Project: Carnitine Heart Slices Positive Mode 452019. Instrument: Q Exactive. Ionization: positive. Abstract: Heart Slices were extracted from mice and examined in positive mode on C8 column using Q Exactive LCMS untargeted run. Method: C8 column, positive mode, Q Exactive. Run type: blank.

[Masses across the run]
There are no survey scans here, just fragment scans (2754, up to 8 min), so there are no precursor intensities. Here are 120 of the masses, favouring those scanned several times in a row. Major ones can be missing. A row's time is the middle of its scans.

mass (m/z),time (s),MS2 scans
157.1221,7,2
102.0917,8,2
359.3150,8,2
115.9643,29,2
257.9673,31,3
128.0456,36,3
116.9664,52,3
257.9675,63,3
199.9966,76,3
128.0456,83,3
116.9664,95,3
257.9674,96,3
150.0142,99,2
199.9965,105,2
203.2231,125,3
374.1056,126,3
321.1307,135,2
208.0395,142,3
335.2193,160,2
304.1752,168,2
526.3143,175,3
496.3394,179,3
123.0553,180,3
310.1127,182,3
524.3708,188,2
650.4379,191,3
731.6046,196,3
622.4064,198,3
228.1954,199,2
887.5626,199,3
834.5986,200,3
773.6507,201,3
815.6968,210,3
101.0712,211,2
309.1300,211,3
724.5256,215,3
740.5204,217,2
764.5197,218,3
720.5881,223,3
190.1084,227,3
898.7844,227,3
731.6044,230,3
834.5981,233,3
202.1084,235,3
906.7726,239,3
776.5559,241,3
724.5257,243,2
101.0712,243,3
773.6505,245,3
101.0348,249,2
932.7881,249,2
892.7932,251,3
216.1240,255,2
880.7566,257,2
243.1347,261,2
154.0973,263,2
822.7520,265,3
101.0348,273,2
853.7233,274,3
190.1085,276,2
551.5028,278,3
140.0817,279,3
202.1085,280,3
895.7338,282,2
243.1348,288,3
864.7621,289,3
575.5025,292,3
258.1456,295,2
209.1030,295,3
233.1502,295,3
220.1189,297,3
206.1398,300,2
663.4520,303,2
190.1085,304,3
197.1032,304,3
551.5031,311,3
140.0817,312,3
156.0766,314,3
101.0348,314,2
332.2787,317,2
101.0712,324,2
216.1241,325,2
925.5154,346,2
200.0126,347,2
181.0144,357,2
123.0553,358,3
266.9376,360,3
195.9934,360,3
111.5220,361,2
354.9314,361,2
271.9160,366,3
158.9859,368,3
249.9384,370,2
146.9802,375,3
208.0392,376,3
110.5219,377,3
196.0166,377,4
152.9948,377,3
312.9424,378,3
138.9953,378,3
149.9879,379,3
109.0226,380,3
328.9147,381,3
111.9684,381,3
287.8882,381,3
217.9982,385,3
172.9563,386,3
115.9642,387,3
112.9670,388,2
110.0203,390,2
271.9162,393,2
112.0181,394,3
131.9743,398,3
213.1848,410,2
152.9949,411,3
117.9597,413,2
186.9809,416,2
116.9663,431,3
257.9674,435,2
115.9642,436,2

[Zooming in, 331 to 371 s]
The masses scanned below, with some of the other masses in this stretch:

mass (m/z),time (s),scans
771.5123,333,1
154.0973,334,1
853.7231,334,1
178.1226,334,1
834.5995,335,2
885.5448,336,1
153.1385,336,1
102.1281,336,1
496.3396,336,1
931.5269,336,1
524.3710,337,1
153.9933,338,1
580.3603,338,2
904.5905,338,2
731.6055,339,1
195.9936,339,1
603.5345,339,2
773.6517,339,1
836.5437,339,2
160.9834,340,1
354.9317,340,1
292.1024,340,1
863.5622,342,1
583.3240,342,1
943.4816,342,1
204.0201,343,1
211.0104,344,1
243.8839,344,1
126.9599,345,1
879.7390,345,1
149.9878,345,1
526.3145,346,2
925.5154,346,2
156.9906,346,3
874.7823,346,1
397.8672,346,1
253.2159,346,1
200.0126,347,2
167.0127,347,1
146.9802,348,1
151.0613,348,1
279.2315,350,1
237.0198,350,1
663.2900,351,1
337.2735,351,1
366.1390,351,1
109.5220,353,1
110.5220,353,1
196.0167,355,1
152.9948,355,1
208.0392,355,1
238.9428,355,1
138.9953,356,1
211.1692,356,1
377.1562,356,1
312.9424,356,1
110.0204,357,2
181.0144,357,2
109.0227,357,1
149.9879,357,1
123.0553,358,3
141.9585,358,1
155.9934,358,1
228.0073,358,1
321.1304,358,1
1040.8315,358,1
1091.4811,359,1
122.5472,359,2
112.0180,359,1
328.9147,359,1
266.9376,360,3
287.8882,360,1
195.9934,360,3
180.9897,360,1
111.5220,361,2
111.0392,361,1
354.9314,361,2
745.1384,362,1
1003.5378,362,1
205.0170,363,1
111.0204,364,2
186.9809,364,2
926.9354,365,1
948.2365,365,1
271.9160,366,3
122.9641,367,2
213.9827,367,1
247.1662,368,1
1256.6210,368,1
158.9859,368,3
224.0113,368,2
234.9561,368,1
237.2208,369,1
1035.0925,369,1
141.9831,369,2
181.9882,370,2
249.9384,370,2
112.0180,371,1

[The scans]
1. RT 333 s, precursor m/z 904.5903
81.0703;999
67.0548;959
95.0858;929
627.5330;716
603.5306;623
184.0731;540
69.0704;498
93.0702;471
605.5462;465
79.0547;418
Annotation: Ion formula probably C47H87NO13P+.
Annotated peaks: 184.0731 C5H15NO4P+; 95.0858 C7H11+; 93.0702 C7H9+; 81.0703 C6H9+; 79.0547 C6H7+; 69.0704 C5H9+; 67.0548 C5H7+

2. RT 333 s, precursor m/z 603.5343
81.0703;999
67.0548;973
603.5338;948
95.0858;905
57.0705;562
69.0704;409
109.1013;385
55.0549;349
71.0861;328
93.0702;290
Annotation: Fragments with one fitting formula: 109.1013 C8H13+, 95.0858 C7H11+, 93.0702 C7H9+, 81.0703 C6H9+, 71.0861 C5H11+, 69.0704 C5H9+, 67.0548 C5H7+, 57.0705 C4H9+, 55.0549 C4H7+. No confident formula. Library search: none.

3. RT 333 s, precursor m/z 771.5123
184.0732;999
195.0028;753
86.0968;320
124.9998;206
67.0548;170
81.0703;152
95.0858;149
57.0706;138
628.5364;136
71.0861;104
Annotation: Fragments with one fitting formula: 95.0858 C7H11+, 86.0968 C5H12N+, 81.0703 C6H9+, 71.0861 C5H11+, 67.0548 C5H7+, 57.0706 C4H9+. No confident formula. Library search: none.

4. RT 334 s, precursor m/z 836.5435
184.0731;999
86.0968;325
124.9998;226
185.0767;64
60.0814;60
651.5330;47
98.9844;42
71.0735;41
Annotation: C46H79NO10P+; most likely C46H78NO10P as [M+H]+. No structure assigned. This scan alone may not settle the call.
Annotated peaks: 184.0731 C5H15NO4P+; 124.9998 C2H6O4P+; 98.9844 H4O4P+; 86.0968 C5H12N+; 60.0814 C3H10N+

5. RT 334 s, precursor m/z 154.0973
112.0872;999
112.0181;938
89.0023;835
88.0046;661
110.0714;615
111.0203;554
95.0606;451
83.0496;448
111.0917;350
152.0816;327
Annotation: C7H12N3O+; most likely C7H11N3O as [M+H]+. No structure assigned.
Annotated peaks: 112.0872 C5H10N3+ loss of C2H2O; 111.0917 C6H11N2+ loss of HNCO; 110.0714 C5H8N3+ loss of C2H4O; 95.0606 C5H7N2+ loss of C2H5NO; 83.0496 C5H7O+ loss of C2H5N3
Structure candidates for C7H11N3O [M+H]+, most likely first: N-Acetylhistamine, CC(=O)NCCc1c[nH]cn1 14%; something else 86%

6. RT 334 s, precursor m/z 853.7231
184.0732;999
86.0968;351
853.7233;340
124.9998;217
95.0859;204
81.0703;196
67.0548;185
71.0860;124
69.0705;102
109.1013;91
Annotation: Fragments with one fitting formula: 109.1013 C8H13+, 95.0859 C7H11+, 86.0968 C5H12N+, 81.0703 C6H9+, 71.0860 C5H11+, 69.0705 C5H9+, 67.0548 C5H7+. No confident formula. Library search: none.

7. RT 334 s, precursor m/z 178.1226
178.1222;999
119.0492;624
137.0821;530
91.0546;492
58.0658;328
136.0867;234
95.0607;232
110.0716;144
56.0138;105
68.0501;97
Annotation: Ion formula C11H16NO+; adduct and structure open.

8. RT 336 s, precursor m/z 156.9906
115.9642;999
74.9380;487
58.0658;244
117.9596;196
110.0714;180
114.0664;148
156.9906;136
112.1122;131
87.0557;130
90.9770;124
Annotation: Likely inorganic or metal-containing ion. This scan alone may not settle the call.

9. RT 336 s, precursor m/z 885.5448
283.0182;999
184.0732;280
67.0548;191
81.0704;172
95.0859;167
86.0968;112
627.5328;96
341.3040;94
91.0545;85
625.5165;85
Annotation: Fragments with one fitting formula: 95.0859 C7H11+, 91.0545 C7H7+, 86.0968 C5H12N+, 81.0704 C6H9+, 67.0548 C5H7+. No confident formula. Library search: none.

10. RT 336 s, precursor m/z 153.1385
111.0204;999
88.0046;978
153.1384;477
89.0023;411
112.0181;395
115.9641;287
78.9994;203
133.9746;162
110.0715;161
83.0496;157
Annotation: Ion formula C9H17N2+; adduct and structure open. This scan alone may not settle the call. Much of the strong signal is not assigned to this ion.

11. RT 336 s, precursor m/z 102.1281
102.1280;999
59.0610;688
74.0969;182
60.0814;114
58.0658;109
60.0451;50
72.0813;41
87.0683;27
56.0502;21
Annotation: Ion formula C6H16N+; adduct and structure open.

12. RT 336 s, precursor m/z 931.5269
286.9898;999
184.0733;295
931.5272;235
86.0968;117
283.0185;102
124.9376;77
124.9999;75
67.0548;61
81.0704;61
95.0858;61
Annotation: Fragments with one fitting formula: 95.0858 C7H11+, 86.0968 C5H12N+, 81.0704 C6H9+, 67.0548 C5H7+. No confident formula. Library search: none.

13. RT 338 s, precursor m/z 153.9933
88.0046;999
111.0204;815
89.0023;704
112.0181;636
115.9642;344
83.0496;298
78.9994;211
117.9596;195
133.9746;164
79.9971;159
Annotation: No confident formula. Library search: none.

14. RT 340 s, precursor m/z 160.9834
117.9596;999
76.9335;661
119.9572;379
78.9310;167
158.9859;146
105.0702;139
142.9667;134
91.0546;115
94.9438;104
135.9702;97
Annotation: Likely inorganic or metal-containing ion.

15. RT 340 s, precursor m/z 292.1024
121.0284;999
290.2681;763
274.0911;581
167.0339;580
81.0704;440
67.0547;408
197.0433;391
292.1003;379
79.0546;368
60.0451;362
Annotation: C11H18NO8+; most likely C11H17NO8 as [M+H]+. No structure assigned.
Annotated peaks: 292.1003 C11H18NO8+ precursor; 167.0339 C8H7O4+; 121.0284 C7H5O2+; 81.0704 C6H9+; 79.0546 C6H7+; 67.0547 C5H7+; 60.0451 C2H6NO+
Structure candidates, most likely first: 5-N-Acetyl-2-deoxy-2,3-didehydro-neuraminic acid, CC(=O)NC1C(O)C=C(C(=O)O)OC1C(O)C(O)CO as [M+H]+ 17%; N-acetylneuraminate, CC(=O)NC1C(O)CC(O)(C(=O)O)OC1C(O)C(O)CO as [M+H-H2O]+ 17%; CC(=O)NC1C2CC(O)(OC1C(O)C(O)CO)C(=O)O2 as [M+H]+ 10%; N-acetyl-2,7-anhydro-alpha-neuraminic acid, CC(=O)NC1C(O)CC2(C(=O)O)OC(C(O)CO)C1O2 as [M+H]+ 4%; CC(=O)NC1C=C(C(=O)O)OC(C(O)C(O)CO)C1O as [M+H]+ 4%; something else 48%

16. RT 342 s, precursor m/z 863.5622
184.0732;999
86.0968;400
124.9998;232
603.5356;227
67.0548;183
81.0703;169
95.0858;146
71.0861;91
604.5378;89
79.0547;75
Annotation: Fragments with one fitting formula: 95.0858 C7H11+, 86.0968 C5H12N+, 81.0703 C6H9+, 79.0547 C6H7+, 71.0861 C5H11+, 67.0548 C5H7+. No confident formula. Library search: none.

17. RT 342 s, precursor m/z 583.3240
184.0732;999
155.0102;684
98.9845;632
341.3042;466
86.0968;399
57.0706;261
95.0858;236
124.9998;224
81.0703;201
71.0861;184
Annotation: Fragments with one fitting formula: 95.0858 C7H11+, 86.0968 C5H12N+, 81.0703 C6H9+, 71.0861 C5H11+, 57.0706 C4H9+. No confident formula. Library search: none.

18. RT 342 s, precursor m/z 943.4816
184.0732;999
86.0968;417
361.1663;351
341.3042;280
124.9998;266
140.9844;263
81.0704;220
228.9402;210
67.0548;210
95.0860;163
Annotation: Fragments with one fitting formula: 95.0860 C7H11+, 86.0968 C5H12N+, 81.0704 C6H9+, 67.0548 C5H7+. No confident formula. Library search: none.

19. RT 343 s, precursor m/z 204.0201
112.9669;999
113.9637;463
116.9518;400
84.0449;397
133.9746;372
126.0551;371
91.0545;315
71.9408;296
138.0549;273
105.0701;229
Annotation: Fragments with one fitting formula: 126.0551 C6H8NO2+. No confident formula. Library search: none.

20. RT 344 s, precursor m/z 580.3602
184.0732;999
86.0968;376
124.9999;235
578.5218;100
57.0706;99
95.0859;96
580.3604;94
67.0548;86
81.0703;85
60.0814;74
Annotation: C28H55NO9P+; most likely C28H54NO9P as [M+H]+. No structure assigned.
Annotated peaks: 580.3604 C28H55NO9P+ precursor; 184.0732 C5H15NO4P+; 124.9999 C2H6O4P+; 95.0859 C7H11+; 86.0968 C5H12N+; 81.0703 C6H9+; 67.0548 C5H7+; 60.0814 C3H10N+; 57.0706 C4H9+

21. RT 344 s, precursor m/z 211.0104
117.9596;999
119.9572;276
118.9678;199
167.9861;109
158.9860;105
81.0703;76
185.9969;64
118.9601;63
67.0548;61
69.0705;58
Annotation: Likely inorganic or metal-containing ion.

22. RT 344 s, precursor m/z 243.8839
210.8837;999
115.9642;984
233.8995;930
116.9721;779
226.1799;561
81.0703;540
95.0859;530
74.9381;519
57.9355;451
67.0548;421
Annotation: Likely inorganic or metal-containing ion. This scan alone may not settle the call.

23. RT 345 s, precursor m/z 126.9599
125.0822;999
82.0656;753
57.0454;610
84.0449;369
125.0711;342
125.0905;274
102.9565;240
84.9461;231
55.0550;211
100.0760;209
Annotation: No confident formula. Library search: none.

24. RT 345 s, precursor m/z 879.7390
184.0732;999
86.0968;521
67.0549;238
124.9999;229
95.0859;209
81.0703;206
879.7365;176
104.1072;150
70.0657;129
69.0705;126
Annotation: Fragments with one fitting formula: 104.1072 C5H14NO+, 95.0859 C7H11+, 86.0968 C5H12N+, 81.0703 C6H9+, 70.0657 C4H8N+, 69.0705 C5H9+, 67.0549 C5H7+. No confident formula. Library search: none.

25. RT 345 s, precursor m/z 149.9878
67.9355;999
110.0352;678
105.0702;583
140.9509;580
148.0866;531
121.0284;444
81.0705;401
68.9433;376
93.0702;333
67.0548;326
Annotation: No confident formula. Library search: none.

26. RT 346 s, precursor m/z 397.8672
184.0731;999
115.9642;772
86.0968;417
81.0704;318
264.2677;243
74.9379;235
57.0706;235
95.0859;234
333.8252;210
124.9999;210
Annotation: Likely inorganic or metal-containing ion. This scan alone may not settle the call.

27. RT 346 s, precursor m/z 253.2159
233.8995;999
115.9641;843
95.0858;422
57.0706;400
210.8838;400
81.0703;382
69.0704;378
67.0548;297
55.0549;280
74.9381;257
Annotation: Ion formula probably C16H29O2+.
Annotated peaks: 95.0858 C7H11+; 81.0703 C6H9+; 69.0704 C5H9+; 67.0548 C5H7+; 57.0706 C4H9+; 55.0549 C4H7+

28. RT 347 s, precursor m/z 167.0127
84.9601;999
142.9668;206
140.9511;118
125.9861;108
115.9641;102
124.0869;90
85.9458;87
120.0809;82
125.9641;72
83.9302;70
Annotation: Likely inorganic or metal-containing ion.

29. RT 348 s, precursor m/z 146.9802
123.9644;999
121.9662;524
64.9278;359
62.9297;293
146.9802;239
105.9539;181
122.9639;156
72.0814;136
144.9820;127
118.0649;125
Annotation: Likely inorganic or metal-containing ion.

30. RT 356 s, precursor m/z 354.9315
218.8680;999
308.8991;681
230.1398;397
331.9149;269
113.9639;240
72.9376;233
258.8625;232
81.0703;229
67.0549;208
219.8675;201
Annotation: Likely inorganic or metal-containing ion.

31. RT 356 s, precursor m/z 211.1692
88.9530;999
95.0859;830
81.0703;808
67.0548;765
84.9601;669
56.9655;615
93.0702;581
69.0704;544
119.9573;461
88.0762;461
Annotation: Fragments with one fitting formula: 95.0859 C7H11+, 93.0702 C7H9+, 81.0703 C6H9+, 69.0704 C5H9+, 67.0548 C5H7+. No confident formula. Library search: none.

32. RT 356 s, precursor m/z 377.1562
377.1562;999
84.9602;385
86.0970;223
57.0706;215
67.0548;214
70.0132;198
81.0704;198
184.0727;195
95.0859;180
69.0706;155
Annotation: Fragments with one fitting formula: 95.0859 C7H11+, 86.0970 C5H12N+, 81.0704 C6H9+, 69.0706 C5H9+, 67.0548 C5H7+, 57.0706 C4H9+. No confident formula. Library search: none.

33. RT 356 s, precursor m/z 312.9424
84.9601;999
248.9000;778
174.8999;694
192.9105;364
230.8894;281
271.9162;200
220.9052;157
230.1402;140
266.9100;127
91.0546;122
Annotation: Likely inorganic or metal-containing ion.

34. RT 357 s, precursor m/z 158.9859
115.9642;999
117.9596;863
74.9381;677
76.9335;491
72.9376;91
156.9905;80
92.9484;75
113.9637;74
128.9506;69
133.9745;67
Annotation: Likely inorganic or metal-containing ion.

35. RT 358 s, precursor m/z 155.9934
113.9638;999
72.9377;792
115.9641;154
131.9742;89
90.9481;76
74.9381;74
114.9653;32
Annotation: Likely inorganic or metal-containing ion.

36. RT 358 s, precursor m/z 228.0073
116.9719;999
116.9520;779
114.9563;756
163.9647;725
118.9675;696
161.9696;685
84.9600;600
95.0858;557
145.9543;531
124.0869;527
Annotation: Likely inorganic or metal-containing ion.

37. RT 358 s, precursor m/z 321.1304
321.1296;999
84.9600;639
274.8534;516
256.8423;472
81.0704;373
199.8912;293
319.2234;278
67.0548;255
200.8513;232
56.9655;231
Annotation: Fragments with one fitting formula: 81.0704 C6H9+, 67.0548 C5H7+. No confident formula. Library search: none.

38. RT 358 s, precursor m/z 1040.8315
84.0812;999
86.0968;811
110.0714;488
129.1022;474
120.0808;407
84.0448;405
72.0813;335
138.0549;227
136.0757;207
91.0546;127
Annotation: Fragments with one fitting formula: 120.0808 C8H10N+, 110.0714 C5H8N3+, 91.0546 C7H7+, 86.0968 C5H12N+, 84.0812 C5H10N+, 84.0448 C4H6NO+, 72.0813 C4H10N+. No confident formula. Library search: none.

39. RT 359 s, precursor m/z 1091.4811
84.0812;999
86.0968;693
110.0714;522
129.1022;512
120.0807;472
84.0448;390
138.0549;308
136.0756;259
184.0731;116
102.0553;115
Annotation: Fragments with one fitting formula: 120.0807 C8H10N+, 110.0714 C5H8N3+, 102.0553 C4H8NO2+, 86.0968 C5H12N+, 84.0812 C5H10N+, 84.0448 C4H6NO+. No confident formula. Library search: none.

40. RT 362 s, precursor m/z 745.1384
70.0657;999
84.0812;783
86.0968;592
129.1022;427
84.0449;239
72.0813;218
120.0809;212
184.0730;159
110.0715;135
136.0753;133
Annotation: Fragments with one fitting formula: 120.0809 C8H10N+, 110.0715 C5H8N3+, 86.0968 C5H12N+, 84.0812 C5H10N+, 84.0449 C4H6NO+, 72.0813 C4H10N+, 70.0657 C4H8N+. No confident formula. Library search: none.

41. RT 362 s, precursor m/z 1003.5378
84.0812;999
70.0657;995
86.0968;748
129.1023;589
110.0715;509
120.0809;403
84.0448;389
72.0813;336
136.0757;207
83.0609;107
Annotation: Fragments with one fitting formula: 120.0809 C8H10N+, 110.0715 C5H8N3+, 86.0968 C5H12N+, 84.0812 C5H10N+, 84.0448 C4H6NO+, 83.0609 C4H7N2+, 72.0813 C4H10N+, 70.0657 C4H8N+. No confident formula. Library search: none.

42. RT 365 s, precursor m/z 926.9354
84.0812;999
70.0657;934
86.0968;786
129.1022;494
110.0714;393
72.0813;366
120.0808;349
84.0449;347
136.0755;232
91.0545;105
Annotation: Fragments with one fitting formula: 120.0808 C8H10N+, 110.0714 C5H8N3+, 91.0545 C7H7+, 86.0968 C5H12N+, 84.0812 C5H10N+, 84.0449 C4H6NO+, 72.0813 C4H10N+, 70.0657 C4H8N+. No confident formula. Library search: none.

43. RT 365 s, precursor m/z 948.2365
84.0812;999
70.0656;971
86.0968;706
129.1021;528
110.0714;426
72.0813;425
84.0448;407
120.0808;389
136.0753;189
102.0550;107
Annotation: Fragments with one fitting formula: 120.0808 C8H10N+, 110.0714 C5H8N3+, 102.0550 C4H8NO2+, 86.0968 C5H12N+, 84.0812 C5H10N+, 84.0448 C4H6NO+, 72.0813 C4H10N+, 70.0656 C4H8N+. No confident formula. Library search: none.

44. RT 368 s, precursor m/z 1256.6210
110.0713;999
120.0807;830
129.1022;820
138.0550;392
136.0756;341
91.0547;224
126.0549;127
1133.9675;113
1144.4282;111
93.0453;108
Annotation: Fragments with one fitting formula: 120.0807 C8H10N+, 110.0713 C5H8N3+, 93.0453 C5H5N2+, 91.0547 C7H7+. No confident formula. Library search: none.

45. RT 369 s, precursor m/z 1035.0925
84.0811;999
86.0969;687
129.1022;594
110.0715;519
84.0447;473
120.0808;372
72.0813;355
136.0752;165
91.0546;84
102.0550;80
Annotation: Fragments with one fitting formula: 120.0808 C8H10N+, 110.0715 C5H8N3+, 102.0550 C4H8NO2+, 91.0546 C7H7+, 86.0969 C5H12N+, 84.0811 C5H10N+, 84.0447 C4H6NO+, 72.0813 C4H10N+. No confident formula. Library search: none.

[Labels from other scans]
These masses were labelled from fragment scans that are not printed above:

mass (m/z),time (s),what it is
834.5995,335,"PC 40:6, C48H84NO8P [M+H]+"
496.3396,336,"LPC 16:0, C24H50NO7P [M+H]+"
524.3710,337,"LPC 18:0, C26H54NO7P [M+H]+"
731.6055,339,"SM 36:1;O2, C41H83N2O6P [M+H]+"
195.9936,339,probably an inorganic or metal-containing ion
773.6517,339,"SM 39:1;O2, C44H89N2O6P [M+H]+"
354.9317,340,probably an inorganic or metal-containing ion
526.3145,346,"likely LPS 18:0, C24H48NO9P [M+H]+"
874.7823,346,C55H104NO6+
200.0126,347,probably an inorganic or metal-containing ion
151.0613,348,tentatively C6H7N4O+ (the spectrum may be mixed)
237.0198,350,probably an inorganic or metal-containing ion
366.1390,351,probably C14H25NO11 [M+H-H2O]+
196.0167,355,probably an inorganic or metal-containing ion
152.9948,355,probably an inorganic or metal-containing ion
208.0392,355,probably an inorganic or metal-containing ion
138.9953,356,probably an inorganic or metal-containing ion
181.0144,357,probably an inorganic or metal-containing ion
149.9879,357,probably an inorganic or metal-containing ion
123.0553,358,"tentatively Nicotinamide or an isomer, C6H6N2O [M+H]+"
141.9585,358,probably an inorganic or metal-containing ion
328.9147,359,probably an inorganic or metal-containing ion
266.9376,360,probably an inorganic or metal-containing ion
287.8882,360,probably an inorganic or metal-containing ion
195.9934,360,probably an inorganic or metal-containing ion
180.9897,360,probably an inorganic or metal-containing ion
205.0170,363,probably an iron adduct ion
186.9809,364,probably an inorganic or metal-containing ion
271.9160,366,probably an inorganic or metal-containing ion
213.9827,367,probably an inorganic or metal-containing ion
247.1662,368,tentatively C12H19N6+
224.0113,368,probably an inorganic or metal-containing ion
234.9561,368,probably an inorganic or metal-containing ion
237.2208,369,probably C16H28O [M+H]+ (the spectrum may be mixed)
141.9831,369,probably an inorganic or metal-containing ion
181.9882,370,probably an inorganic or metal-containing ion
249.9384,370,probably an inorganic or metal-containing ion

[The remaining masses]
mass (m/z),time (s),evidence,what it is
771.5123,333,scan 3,unknown
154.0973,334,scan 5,probably C7H11N3O [M+H]+
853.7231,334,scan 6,unknown
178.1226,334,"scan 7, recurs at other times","probably C11H16NO+ (perhaps background, or a peak's tail)"
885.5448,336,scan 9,unknown
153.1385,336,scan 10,probably C9H17N2+ (the spectrum may be mixed)
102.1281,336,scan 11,probably C6H16N+
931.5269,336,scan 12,unknown
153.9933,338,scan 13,unknown
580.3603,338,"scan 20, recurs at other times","probably C28H54NO9P [M+H]+ (perhaps background, or a peak's tail)"
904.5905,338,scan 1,tentatively C47H87NO13P+
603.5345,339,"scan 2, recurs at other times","unknown (perhaps background, or a peak's tail)"
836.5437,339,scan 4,probably C46H78NO10P [M+H]+
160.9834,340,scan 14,probably an inorganic or metal-containing ion
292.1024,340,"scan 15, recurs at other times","probably C11H17NO8 [M+H]+ (perhaps background, or a peak's tail)"
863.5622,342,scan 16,unknown
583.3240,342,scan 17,unknown
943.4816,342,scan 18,unknown
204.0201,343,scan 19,unknown
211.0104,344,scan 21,probably an inorganic or metal-containing ion
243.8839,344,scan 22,probably an inorganic or metal-containing ion
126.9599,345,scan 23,unknown
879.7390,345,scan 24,unknown
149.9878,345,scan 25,unknown
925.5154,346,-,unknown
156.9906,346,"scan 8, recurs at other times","probably an inorganic or metal-containing ion (perhaps background, or a peak's tail)"
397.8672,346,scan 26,probably an inorganic or metal-containing ion
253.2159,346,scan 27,tentatively C16H29O2+
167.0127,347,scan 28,probably an inorganic or metal-containing ion
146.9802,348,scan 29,probably an inorganic or metal-containing ion
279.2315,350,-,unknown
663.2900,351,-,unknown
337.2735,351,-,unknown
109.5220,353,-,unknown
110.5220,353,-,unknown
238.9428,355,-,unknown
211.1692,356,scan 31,unknown
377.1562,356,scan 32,unknown
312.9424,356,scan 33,probably an inorganic or metal-containing ion
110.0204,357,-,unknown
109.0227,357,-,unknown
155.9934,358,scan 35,probably an inorganic or metal-containing ion
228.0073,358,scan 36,probably an inorganic or metal-containing ion
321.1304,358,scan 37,unknown
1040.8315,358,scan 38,unknown
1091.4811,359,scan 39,unknown
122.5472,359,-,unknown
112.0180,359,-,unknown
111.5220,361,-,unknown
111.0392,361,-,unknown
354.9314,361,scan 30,probably an inorganic or metal-containing ion
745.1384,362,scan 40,unknown
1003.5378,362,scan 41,unknown
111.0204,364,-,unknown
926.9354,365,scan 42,unknown
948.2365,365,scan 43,unknown
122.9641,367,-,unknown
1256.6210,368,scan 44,unknown
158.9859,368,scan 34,probably an inorganic or metal-containing ion
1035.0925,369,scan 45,unknown
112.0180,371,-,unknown